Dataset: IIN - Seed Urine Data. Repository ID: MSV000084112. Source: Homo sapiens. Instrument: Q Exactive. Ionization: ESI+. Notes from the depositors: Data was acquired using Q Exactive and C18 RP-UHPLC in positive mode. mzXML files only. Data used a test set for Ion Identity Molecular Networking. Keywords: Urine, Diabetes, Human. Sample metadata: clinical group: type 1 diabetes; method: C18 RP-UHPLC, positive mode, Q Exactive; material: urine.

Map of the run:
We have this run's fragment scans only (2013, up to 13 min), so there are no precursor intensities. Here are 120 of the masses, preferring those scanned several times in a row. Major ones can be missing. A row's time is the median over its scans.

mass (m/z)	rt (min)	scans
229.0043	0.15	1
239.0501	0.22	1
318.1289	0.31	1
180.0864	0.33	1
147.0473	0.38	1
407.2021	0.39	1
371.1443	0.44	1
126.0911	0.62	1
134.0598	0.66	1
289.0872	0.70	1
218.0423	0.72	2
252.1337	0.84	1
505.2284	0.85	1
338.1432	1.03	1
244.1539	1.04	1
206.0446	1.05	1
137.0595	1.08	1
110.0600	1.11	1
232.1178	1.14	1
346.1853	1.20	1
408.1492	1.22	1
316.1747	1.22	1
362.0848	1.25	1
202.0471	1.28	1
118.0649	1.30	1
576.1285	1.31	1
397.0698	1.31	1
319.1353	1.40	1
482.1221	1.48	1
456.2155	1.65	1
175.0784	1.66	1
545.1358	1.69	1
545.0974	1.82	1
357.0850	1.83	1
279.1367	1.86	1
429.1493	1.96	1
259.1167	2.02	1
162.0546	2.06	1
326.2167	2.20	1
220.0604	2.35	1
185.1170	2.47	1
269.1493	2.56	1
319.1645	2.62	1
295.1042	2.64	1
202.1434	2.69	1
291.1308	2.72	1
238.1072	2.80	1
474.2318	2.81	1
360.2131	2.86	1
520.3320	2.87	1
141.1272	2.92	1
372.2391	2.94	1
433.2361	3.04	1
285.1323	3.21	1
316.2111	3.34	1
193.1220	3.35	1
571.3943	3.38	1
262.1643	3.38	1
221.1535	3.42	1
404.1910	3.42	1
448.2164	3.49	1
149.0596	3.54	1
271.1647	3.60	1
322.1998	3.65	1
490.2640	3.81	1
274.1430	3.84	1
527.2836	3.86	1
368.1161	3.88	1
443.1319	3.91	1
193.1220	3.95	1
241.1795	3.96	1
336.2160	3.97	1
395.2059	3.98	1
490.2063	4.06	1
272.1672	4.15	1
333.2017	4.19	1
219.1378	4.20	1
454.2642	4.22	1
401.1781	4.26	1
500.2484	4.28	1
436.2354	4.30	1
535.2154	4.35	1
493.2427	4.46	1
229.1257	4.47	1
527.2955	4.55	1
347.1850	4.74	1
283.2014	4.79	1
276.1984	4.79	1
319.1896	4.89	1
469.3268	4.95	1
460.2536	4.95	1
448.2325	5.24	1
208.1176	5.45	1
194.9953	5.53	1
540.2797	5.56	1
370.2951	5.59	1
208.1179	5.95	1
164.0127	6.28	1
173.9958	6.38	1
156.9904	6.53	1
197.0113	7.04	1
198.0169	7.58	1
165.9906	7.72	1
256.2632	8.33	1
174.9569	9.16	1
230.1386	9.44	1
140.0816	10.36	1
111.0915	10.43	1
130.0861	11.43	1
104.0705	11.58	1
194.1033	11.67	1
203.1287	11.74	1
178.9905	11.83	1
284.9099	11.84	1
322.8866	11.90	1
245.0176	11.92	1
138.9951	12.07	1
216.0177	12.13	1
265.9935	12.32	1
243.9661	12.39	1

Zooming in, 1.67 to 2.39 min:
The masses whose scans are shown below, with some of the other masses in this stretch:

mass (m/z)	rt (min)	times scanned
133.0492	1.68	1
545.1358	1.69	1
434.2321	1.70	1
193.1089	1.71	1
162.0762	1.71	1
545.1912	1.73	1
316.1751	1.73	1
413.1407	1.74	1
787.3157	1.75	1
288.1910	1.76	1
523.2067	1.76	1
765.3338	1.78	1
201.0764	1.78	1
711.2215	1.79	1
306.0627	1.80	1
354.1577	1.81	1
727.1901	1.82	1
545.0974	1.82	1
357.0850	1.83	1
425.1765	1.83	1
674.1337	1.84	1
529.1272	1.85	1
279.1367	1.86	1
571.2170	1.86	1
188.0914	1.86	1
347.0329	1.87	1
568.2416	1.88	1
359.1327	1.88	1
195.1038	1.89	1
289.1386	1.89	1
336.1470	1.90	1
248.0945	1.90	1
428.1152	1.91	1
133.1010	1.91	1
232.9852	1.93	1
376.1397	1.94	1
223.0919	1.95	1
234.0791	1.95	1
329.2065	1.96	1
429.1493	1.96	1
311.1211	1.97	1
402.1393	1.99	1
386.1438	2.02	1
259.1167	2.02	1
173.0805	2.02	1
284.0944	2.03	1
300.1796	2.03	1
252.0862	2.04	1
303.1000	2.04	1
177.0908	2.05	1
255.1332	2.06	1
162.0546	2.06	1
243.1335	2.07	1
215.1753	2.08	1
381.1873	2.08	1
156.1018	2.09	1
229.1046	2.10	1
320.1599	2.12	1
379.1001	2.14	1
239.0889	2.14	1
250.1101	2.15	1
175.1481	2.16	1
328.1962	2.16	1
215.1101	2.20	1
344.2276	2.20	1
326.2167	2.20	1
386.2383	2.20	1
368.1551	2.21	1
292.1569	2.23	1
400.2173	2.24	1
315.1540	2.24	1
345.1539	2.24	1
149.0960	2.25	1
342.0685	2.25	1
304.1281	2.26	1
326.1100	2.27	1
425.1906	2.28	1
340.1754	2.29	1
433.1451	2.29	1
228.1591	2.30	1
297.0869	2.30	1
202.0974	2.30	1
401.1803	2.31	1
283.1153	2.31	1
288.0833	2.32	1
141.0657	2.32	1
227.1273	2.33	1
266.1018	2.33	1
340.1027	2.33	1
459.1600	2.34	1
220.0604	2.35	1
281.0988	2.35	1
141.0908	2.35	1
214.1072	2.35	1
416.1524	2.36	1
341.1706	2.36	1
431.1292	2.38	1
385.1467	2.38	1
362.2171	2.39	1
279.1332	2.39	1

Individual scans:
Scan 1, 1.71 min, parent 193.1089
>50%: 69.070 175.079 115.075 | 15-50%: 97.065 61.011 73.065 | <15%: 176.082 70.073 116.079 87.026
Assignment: The ion is C8H18NO2S+. The selected precursor is its M+1 isotope peak.

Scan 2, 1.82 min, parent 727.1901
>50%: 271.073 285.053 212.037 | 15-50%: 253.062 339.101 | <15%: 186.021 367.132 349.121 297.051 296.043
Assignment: Ranked ion formulas (unconfirmed): C22H40N4O21P+, score 0.21. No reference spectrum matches.

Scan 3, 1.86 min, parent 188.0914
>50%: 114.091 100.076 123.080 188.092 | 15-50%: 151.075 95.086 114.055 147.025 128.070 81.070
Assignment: Likely formula C8H13NO4 ([M+H]+, ion C8H14NO4+).

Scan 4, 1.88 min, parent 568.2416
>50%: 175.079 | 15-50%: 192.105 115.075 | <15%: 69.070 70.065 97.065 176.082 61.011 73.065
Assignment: Fragments with one fitting formula: 115.075 C6H11O2+, 70.065 C4H8N+, 69.070 C5H9+. Ranked ion formulas (unconfirmed): C24H42NO12S+, score 0.18. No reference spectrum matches.

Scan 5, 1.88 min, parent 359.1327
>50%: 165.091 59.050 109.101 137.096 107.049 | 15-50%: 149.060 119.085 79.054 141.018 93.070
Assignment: The ion is C16H23O9+.

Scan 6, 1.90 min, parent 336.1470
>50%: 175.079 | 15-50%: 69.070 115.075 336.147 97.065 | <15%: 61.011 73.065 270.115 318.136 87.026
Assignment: Level 4: C14H25NO6S | [M+H]+.

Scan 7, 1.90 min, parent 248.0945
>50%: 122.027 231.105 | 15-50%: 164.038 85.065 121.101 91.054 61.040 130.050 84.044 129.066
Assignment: Ion formula probably C10H18NO4S+. A better scan would help confirm this.

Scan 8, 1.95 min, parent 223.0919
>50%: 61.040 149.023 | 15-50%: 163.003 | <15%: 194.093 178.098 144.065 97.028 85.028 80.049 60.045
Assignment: Neutral losses: C6H10O5 to 61.040. Tentatively NC(=O)NC1OC(CO)C(O)C(O)C1O or a related isomer (C7H14N2O6, [M+H]+).

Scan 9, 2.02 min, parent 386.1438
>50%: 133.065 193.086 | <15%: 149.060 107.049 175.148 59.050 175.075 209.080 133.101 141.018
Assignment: Likely formula C17H20O9 ([M+NH4]+, ion C17H24NO9+).

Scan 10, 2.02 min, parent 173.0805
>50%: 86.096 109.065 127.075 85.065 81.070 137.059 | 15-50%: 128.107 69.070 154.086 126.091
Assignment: Neutral losses: 2 H2O to 137.059, CH2O2 to 127.075, CH2O2 + H2O to 109.065. Fragments with one fitting formula: 127.075 C7H11O2+, 109.065 C7H9O+, 85.065 C5H9O+, 81.070 C6H9+, 69.070 C5H9+. Formula: undetermined. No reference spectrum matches.

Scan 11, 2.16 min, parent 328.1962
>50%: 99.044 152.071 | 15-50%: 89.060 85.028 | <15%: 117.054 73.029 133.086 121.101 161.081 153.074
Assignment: Ion formula probably C13H30NO8+.

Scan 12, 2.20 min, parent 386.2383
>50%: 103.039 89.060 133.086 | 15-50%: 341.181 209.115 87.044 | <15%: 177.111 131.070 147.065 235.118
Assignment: Likely formula C16H32O9 ([M+NH4]+, ion C16H36NO9+).
Candidates for C16H32O9 [M+NH4]+, with the chance of each: 0.14 CCOC(=O)COCCOCCOCCOCCOCCOCCO | 0.86 other

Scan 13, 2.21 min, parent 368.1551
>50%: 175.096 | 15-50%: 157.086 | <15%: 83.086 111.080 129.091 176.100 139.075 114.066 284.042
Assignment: Likely formula C14H22O10 ([M+NH4]+, ion C14H26NO10+).
Candidates for C14H22O10 [M+NH4]+, with the chance of each: 0.16 O=C(O)CCCCCCC(=O)OC1OC(C(=O)O)C(O)C(O)C1O (in silico) | 0.84 other

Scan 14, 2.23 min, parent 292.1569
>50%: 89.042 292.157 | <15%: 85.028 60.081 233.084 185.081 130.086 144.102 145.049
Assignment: Ion formula probably C13H26NO4S+.

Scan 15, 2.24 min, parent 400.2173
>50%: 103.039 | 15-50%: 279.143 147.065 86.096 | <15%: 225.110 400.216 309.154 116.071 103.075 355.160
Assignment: Probably not a sample metabolite as such: magnesium adduct ion, MgC18H34NO7+.

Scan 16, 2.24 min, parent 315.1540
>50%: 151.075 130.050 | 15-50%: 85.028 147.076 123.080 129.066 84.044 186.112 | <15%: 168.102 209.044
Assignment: Likely formula C14H22N2O6 ([M+H]+, ion C14H23N2O6+). Class: Carboxylic acids and derivatives.

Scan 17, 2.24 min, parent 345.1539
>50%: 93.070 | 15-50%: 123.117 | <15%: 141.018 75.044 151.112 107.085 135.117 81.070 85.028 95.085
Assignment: Ion formula probably C16H25O8+.

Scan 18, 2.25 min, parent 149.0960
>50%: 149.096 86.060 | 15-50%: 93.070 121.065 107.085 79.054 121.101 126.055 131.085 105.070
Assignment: Neutral losses: H2O to 131.085, CO to 121.101, C2H4 to 121.065, C2H2O to 107.085. The ion is C10H13O+.

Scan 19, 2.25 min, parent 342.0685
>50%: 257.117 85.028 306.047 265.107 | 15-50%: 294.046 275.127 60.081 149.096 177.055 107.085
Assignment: Probably not a sample metabolite as such: calcium adduct ion, CaC13H20NO5S+.

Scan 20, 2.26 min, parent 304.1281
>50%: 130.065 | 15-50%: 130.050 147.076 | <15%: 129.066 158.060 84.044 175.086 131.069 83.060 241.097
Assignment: [M+H]+ of C15H17N3O4, probably indol-3-ylacetylglutamine, NC(=O)CCC(NC(=O)Cc1c[nH]c2ccccc12)C(=O)O. Class: Carboxylic acids and derivatives.
Candidates for C15H17N3O4 [M+H]+, with the chance of each: 0.72 indol-3-ylacetylglutamine, NC(=O)CCC(NC(=O)Cc1c[nH]c2ccccc12)C(=O)O | 0.28 other

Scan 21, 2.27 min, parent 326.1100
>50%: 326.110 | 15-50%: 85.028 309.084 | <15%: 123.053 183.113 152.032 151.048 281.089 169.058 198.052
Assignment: Comes out with scan 20, and together they fit one molecule, C15H17N3O4, as [M+H]+ there and [M+Na]+ here. That would make the ion C15H17N3NaO4+.
Candidates for C15H17N3O4 [M+Na]+, with the chance of each: 0.35 indol-3-ylacetylglutamine, NC(=O)CCC(NC(=O)Cc1c[nH]c2ccccc12)C(=O)O | 0.65 other

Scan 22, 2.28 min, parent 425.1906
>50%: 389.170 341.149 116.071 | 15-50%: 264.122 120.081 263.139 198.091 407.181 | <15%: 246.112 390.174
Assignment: Likely formula C20H28N2O8 ([M+H]+, ion C20H29N2O8+). Class: Carboxylic acids and derivatives.
Candidates for C20H28N2O8 [M+H]+, with the chance of each: 0.13 O=C(CNC(Cc1ccccc1)C(=O)N1CCCC1C(=O)O)C(O)C(O)C(O)CO (in silico) | 0.04 O=C(O)C1CCCN1C(=O)C(Cc1ccccc1)NCC1(O)OC(CO)C(O)C1O (in silico) | 0.83 other

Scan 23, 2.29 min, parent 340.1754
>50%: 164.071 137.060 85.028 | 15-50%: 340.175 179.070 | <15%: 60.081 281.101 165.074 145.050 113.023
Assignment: Likely formula C17H25NO6 ([M+H]+, ion C17H26NO6+). Class: Fatty Acyls.
Candidates for C17H25NO6 [M+H]+, with the chance of each: 0.16 COc1cc(CCC(=O)OC(CC(=O)[O-])C[N+](C)(C)C)ccc1O (in silico) | 0.84 other

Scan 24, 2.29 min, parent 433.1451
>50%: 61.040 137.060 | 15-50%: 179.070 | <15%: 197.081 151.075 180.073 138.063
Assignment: Ranked ion formulas (unconfirmed): C17H25N2O11+, score 0.35. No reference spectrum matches.

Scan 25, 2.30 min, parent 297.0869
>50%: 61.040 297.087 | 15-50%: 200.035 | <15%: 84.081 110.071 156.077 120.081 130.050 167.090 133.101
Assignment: Likely formula C11H18N2O4S ([M+Na]+, ion C11H18N2NaO4S+). Class: Carboxylic acids and derivatives. This ion alone may not settle the call.

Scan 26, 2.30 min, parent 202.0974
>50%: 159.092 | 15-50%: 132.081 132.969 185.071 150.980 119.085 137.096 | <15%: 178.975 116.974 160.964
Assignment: Neutral losses: NH3 to 185.071, HNCO to 159.092. Ion formula probably C11H12N3O+.

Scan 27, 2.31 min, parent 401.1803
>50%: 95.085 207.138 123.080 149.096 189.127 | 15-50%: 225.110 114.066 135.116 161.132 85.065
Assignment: Fragments with one fitting formula: 149.096 C10H13O+, 135.116 C10H15+, 123.080 C8H11O+, 114.066 C4H8N3O+, 95.085 C7H11+. Formula: undetermined. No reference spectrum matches.

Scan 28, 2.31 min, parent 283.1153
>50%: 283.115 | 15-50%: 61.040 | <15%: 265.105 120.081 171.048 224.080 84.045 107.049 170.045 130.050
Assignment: Neutral losses: H2O to 265.105. Fragments with one fitting formula: 130.050 C5H8NO3+, 120.081 C8H10N+, 107.049 C7H7O+, 84.045 C4H6NO+. Formula: undetermined. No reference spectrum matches.

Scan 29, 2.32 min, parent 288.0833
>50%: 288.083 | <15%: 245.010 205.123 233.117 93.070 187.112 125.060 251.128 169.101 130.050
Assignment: Ion formula probably C13H15NNaO5+.

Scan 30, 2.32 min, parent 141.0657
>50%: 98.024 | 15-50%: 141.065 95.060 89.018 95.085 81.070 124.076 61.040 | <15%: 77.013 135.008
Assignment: Neutral losses: CH2O2 to 95.060. Likely formula C6H8N2O2 ([M+H]+, ion C6H9N2O2+).

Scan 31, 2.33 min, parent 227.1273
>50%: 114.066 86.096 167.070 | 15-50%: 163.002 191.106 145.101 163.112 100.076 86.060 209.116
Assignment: The ion at 114.066 would be the monomer if this is a proton-bound dimer. Neutral losses: 2 H2O to 191.106, CH2O2 + H2O to 163.112. Fragments with one fitting formula: 163.112 C11H15O+, 86.096 C5H12N+. Formula: undetermined. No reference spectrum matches.

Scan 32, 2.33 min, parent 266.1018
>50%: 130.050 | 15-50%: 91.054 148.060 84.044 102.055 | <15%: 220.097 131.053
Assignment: Level 2: N-Phenylacetylglutamic acid | C13H15NO5 | [M+H]+ | O=C(O)CCC(NC(=O)Cc1ccccc1)C(=O)O. (Organic acids and derivatives / Carboxylic acids and derivatives)

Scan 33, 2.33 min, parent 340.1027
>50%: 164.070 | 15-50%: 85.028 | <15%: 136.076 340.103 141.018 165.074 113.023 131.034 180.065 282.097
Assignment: Neutral losses: C6H8O6 to 164.070. Likely formula C15H17NO8 ([M+H]+, ion C15H18NO8+). Class: Organooxygen compounds.
Candidates for C15H17NO8 [M+H]+, with the chance of each: 0.05 C=CC(=O)Nc1ccc(OC2OC(C(=O)O)C(O)C(O)C2O)cc1 | 0.05 6-Hydroxy-5-methoxyindole glucuronide, COc1cc2cc[nH]c2cc1OC1OC(C(=O)O)C(O)C(O)C1O | 0.04 5-Hydroxy-6-methoxyindole glucuronide, COc1cc2[nH]ccc2cc1OC1OC(C(=O)O)C(O)C(O)C1O | 0.86 other

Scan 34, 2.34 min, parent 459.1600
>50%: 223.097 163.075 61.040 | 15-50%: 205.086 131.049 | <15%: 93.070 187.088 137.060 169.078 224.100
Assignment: Fragments with one fitting formula: 137.060 C8H9O2+, 93.070 C7H9+. Ranked ion formulas (unconfirmed): C19H27N2O11+, score 0.86. Top candidate: [M+H]+ of C19H26N2O11. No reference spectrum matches.

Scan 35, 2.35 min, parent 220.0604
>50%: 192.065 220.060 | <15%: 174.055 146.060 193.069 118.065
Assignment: Neutral losses: CO to 192.065, CH2O2 to 174.055. [M+H]+ of C11H9NO4; best candidate, uncertain: 4-hydroxy-8-methoxyquinoline-2-carboxylic acid, COc1cccc2c(O)cc(C(=O)O)nc12. Class: Quinolines and derivatives.
Candidates for C11H9NO4 [M+H]+, with the chance of each: 0.56 4-hydroxy-8-methoxyquinoline-2-carboxylic acid, COc1cccc2c(O)cc(C(=O)O)nc12 | 0.44 other

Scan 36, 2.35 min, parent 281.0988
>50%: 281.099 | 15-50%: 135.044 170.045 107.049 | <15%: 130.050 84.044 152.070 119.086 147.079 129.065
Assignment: Ion formula probably C12H18NaO6+. This ion alone may not settle the call.

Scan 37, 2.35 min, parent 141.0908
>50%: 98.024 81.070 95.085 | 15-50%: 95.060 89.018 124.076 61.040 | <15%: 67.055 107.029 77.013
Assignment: Neutral losses: CH2O2 to 95.085, C2H4O2 to 81.070. Likely formula C8H12O2 ([M+H]+, ion C8H13O2+). Some main peaks are unassigned, so the spectrum may be mixed.

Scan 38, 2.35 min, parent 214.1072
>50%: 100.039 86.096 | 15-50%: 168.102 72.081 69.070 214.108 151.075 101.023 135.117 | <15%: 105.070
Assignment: Neutral losses: CH2O2 to 168.102. Tentatively 2-(3-carboxypropanoylamino)-3-methylpentanoic acid, CCC(C)C(NC(=O)CCC(=O)O)C(=O)O or a related isomer (C10H17NO5, [M+H-H2O]+). Class: Carboxylic acids and derivatives.
Candidates for C10H17NO5 [M+H-H2O]+, with the chance of each: 0.33 2-(3-carboxypropanoylamino)-3-methylpentanoic acid, CCC(C)C(NC(=O)CCC(=O)O)C(=O)O | 0.67 other

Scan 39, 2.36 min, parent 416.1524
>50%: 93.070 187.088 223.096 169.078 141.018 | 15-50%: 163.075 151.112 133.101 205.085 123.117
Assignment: Ion formula probably C18H26NO10+. A better scan would help confirm this.
Candidates for C18H22O10 [M+NH4]+, with the chance of each: 0.16 COc1cc(CC2CCC(=O)O2)ccc1OC1OC(C(=O)O)C(O)C(O)C1O | 0.05 COc1ccc(CC2CCC(=O)O2)cc1OC1OC(C(=O)O)C(O)C(O)C1O | 0.79 other

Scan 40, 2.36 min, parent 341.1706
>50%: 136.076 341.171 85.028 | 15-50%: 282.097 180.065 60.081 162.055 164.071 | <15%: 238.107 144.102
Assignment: Neutral losses: C3H9N to 282.097. Ion formula probably C16H25N2O6+.

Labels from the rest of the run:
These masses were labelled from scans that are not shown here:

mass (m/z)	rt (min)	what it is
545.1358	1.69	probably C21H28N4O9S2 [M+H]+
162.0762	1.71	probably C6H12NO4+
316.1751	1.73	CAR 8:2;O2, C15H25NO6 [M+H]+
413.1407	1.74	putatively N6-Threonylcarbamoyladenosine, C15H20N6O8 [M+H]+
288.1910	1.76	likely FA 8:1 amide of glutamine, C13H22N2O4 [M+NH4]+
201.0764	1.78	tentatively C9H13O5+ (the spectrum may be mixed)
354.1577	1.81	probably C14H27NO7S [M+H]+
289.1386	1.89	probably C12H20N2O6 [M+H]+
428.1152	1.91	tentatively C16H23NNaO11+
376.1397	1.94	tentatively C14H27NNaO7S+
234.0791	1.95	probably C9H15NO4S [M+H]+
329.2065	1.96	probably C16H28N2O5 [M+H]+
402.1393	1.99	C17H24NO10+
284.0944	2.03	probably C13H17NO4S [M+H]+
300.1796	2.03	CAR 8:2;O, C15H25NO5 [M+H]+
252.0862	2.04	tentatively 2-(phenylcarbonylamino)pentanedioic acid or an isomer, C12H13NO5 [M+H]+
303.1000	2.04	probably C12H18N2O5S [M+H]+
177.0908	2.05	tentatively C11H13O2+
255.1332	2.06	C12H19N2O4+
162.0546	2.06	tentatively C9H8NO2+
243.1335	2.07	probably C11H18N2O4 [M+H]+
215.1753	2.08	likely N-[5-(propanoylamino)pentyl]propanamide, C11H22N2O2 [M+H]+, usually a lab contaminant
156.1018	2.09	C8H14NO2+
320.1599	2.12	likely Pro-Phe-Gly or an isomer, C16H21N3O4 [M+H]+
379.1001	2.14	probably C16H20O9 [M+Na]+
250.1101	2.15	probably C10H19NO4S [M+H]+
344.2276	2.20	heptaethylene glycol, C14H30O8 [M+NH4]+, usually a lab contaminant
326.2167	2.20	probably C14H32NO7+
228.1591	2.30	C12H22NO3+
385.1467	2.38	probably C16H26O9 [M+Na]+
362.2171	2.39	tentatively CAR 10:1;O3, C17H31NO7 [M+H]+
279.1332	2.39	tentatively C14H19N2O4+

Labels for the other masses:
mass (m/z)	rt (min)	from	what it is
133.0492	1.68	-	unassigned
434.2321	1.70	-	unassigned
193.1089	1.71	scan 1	perhaps an isotope peak of C8H18NO2S+
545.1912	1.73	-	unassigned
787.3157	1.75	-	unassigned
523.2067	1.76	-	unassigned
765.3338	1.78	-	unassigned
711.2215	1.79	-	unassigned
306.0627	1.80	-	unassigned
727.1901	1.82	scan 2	unassigned
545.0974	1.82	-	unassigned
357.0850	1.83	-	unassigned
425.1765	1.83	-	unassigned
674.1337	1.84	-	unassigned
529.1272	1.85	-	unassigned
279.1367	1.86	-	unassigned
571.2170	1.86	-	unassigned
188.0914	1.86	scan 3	probably C8H13NO4 [M+H]+
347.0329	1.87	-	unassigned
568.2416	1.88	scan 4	unassigned
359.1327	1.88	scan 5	C16H23O9+
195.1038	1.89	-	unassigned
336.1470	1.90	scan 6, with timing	probably [M+H-H2O]+ of the molecule that gives 354.1577 (C14H27NO7S)
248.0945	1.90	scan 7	tentatively C10H18NO4S+
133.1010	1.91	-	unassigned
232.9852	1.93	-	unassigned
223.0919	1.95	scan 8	tentatively NC(=O)NC1OC(CO)C(O)C(O)C1O or an isomer, C7H14N2O6 [M+H]+
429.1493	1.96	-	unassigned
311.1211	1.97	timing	probably [M+Na]+ of the molecule that gives 289.1386 (C12H20N2O6)
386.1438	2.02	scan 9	probably C17H20O9 [M+NH4]+
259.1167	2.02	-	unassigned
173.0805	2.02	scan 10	unassigned
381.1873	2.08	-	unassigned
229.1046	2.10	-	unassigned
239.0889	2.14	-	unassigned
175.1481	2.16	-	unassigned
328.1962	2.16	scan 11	tentatively C13H30NO8+
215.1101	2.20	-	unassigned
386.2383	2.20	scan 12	probably C16H32O9 [M+NH4]+
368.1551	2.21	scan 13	probably C14H22O10 [M+NH4]+
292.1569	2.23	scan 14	tentatively C13H26NO4S+
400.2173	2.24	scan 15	probably a magnesium adduct ion
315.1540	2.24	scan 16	probably C14H22N2O6 [M+H]+
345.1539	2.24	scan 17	tentatively C16H25O8+
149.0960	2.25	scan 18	C10H13O+
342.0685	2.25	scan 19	probably a calcium adduct ion
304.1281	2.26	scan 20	likely indol-3-ylacetylglutamine, C15H17N3O4 [M+H]+
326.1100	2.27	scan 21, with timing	probably [M+Na]+ of the molecule that gives 304.1281 (likely indol-3-ylacetylglutamine)
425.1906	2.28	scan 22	probably C20H28N2O8 [M+H]+
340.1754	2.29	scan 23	probably C17H25NO6 [M+H]+
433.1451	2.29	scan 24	unassigned
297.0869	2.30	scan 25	probably C11H18N2O4S [M+Na]+
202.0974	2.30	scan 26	tentatively C11H12N3O+
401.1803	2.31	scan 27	unassigned
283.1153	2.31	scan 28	unassigned
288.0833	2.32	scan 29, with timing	probably [M+Na]+ of the molecule that gives 266.1018 (putatively N-Phenylacetylglutamic acid)
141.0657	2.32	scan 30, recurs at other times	probably C6H8N2O2 [M+H]+ (perhaps background, or a peak's tail)
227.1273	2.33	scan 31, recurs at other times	unassigned (perhaps background, or a peak's tail)
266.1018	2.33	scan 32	putatively N-Phenylacetylglutamic acid, C13H15NO5 [M+H]+
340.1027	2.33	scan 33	probably C15H17NO8 [M+H]+
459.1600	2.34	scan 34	unassigned
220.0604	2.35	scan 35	tentatively 4-hydroxy-8-methoxyquinoline-2-carboxylic acid, C11H9NO4 [M+H]+
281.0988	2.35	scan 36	tentatively C12H18NaO6+
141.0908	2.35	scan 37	probably C8H12O2 [M+H]+ (the spectrum may be mixed)
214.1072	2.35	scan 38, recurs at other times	tentatively 2-(3-carboxypropanoylamino)-3-methylpentanoic acid or an isomer, C10H17NO5 [M+H-H2O]+ (perhaps background, or a peak's tail)
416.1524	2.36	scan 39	tentatively C18H26NO10+
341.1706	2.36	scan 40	tentatively C16H25N2O6+
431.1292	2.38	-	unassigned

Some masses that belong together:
- At 1.81 min, 2 masses probably come from one molecule, C14H27NO7S: 354.1577 [M+H]+ and 336.1470 [M+H-H2O]+.
- At 1.89 min, 2 masses probably come from one molecule, C12H20N2O6: 289.1386 [M+H]+ and 311.1211 [M+Na]+.
- At 2.26 min, 2 masses probably come from one molecule, likely indol-3-ylacetylglutamine (C15H17N3O4): 304.1281 [M+H]+ and 326.1100 [M+Na]+.
- At 2.33 min, 2 masses probably come from one molecule, putatively N-Phenylacetylglutamic acid (C13H15NO5): 266.1018 [M+H]+ and 288.0833 [M+Na]+.